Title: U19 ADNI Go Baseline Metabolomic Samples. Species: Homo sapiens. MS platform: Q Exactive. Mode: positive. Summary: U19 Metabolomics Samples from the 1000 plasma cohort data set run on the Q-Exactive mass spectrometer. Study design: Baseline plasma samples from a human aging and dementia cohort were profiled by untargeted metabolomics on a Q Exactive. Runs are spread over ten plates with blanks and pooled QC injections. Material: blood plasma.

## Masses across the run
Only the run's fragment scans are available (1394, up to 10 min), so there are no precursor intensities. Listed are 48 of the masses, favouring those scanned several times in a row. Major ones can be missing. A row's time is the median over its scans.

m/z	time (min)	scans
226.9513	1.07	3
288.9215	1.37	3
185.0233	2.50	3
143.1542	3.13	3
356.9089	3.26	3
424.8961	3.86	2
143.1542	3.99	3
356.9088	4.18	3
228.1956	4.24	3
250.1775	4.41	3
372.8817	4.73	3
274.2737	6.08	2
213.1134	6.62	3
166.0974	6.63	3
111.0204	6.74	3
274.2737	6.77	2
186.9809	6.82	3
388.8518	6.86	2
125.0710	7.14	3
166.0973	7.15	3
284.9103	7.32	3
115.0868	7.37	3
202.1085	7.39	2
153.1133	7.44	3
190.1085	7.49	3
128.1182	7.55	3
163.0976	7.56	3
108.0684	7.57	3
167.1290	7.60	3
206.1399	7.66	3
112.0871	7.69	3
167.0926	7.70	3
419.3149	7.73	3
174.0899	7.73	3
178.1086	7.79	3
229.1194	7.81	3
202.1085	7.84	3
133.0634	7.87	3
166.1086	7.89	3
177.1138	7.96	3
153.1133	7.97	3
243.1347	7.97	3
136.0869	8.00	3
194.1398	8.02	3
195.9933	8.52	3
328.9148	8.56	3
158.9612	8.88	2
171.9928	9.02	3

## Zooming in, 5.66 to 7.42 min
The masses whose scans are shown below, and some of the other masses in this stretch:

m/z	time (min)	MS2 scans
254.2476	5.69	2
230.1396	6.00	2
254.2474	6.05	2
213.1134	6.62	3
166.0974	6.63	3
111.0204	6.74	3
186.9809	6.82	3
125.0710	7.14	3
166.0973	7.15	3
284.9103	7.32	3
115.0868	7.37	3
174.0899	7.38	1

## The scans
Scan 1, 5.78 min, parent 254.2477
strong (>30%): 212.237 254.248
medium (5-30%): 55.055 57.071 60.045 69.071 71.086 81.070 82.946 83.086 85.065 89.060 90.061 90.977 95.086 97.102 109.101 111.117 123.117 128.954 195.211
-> Ion formula C16H32NO+; adduct and structure open.
Ranked candidates: N-[(Z)-tetradec-9-enyl]acetamide, CCCCC=CCCCCCCCCNC(C)=O as [M+H]+ 0.12; N-(3-hydroxytetradecan-2-yl)acetamide, CCCCCCCCCCCC(O)C(C)NC(C)=O as [M+H-H2O]+ 0.07; none of these 0.81
Peak assignments: m/z 55.055 C4H7+ (loss of C12H25NO); m/z 57.071 C4H9+ (loss of C12H23NO); m/z 60.045 C2H6NO+ (loss of C14H26); m/z 69.071 C5H9+ (loss of C11H23NO); m/z 71.086 C5H11+ (loss of C11H21NO); m/z 81.070 C6H9+ (loss of C10H23NO); m/z 83.086 C6H11+ (loss of C10H21NO); m/z 85.065 C5H9O+ (loss of C11H23N); m/z 95.086 C7H11+ (loss of C9H21NO); m/z 97.102 C7H13+ (loss of C9H19NO); m/z 109.101 C8H13+ (loss of C8H19NO); m/z 111.117 C8H15+ (loss of C8H17NO); m/z 123.117 C9H15+ (loss of C7H17NO); m/z 195.211 C14H27+ (loss of C2H5NO); m/z 212.237 C14H30N+ (loss of C2H2O); m/z 254.248 C16H32NO+ (precursor)

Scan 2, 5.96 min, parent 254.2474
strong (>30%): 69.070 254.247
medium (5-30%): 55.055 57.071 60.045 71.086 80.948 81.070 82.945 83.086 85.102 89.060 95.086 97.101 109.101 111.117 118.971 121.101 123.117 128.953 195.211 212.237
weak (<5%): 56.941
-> Ion formula C16H32NO+; adduct and structure open.
Ranked candidates: N-[(Z)-tetradec-9-enyl]acetamide, CCCCC=CCCCCCCCCNC(C)=O as [M+H]+ 0.12; N-(3-hydroxytetradecan-2-yl)acetamide, CCCCCCCCCCCC(O)C(C)NC(C)=O as [M+H-H2O]+ 0.07; none of these 0.81
Peak assignments: m/z 55.055 C4H7+ (loss of C12H25NO); m/z 57.071 C4H9+ (loss of C12H23NO); m/z 60.045 C2H6NO+ (loss of C14H26); m/z 69.070 C5H9+ (loss of C11H23NO); m/z 71.086 C5H11+ (loss of C11H21NO); m/z 81.070 C6H9+ (loss of C10H23NO); m/z 83.086 C6H11+ (loss of C10H21NO); m/z 85.102 C6H13+ (loss of C10H19NO); m/z 95.086 C7H11+ (loss of C9H21NO); m/z 97.101 C7H13+ (loss of C9H19NO); m/z 109.101 C8H13+ (loss of C8H19NO); m/z 111.117 C8H15+ (loss of C8H17NO); m/z 121.101 C9H13+; m/z 123.117 C9H15+ (loss of C7H17NO); m/z 195.211 C14H27+ (loss of C2H5NO); m/z 212.237 C14H30N+ (loss of C2H2O); m/z 254.247 C16H32NO+ (precursor)

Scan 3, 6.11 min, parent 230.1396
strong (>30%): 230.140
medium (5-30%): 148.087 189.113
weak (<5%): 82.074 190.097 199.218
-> Ion formula C12H16N5+; adduct and structure open.
Peak assignments: m/z 148.087 C8H10N3+ (loss of C4H6N2); m/z 189.113 C10H13N4+ (loss of C2H3N); m/z 230.140 C12H16N5+ (precursor)

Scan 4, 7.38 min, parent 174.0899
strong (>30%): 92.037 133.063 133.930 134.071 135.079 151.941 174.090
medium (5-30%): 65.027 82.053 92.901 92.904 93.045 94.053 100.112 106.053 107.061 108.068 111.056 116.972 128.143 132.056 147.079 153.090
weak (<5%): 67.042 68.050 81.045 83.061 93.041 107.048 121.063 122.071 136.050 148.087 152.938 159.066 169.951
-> Neutral losses: HCN to 147.079. By mass alone: 159.066 C8H7N4+, 134.071 C7H8N3+, 132.056 C7H6N3+, 107.061 C6H7N2+, 68.050 C4H6N+.

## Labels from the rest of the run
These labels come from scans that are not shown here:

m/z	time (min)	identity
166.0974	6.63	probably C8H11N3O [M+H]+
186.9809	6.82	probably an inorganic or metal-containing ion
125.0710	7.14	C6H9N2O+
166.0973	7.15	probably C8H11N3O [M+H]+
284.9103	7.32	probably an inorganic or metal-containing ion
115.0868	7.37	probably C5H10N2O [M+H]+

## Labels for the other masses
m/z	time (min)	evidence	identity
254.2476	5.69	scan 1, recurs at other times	C16H32NO+ (perhaps background, or a peak's tail)
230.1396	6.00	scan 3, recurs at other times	C12H16N5+ (perhaps background, or a peak's tail)
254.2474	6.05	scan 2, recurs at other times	C16H32NO+ (perhaps background, or a peak's tail)
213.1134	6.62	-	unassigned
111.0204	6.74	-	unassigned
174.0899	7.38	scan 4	unassigned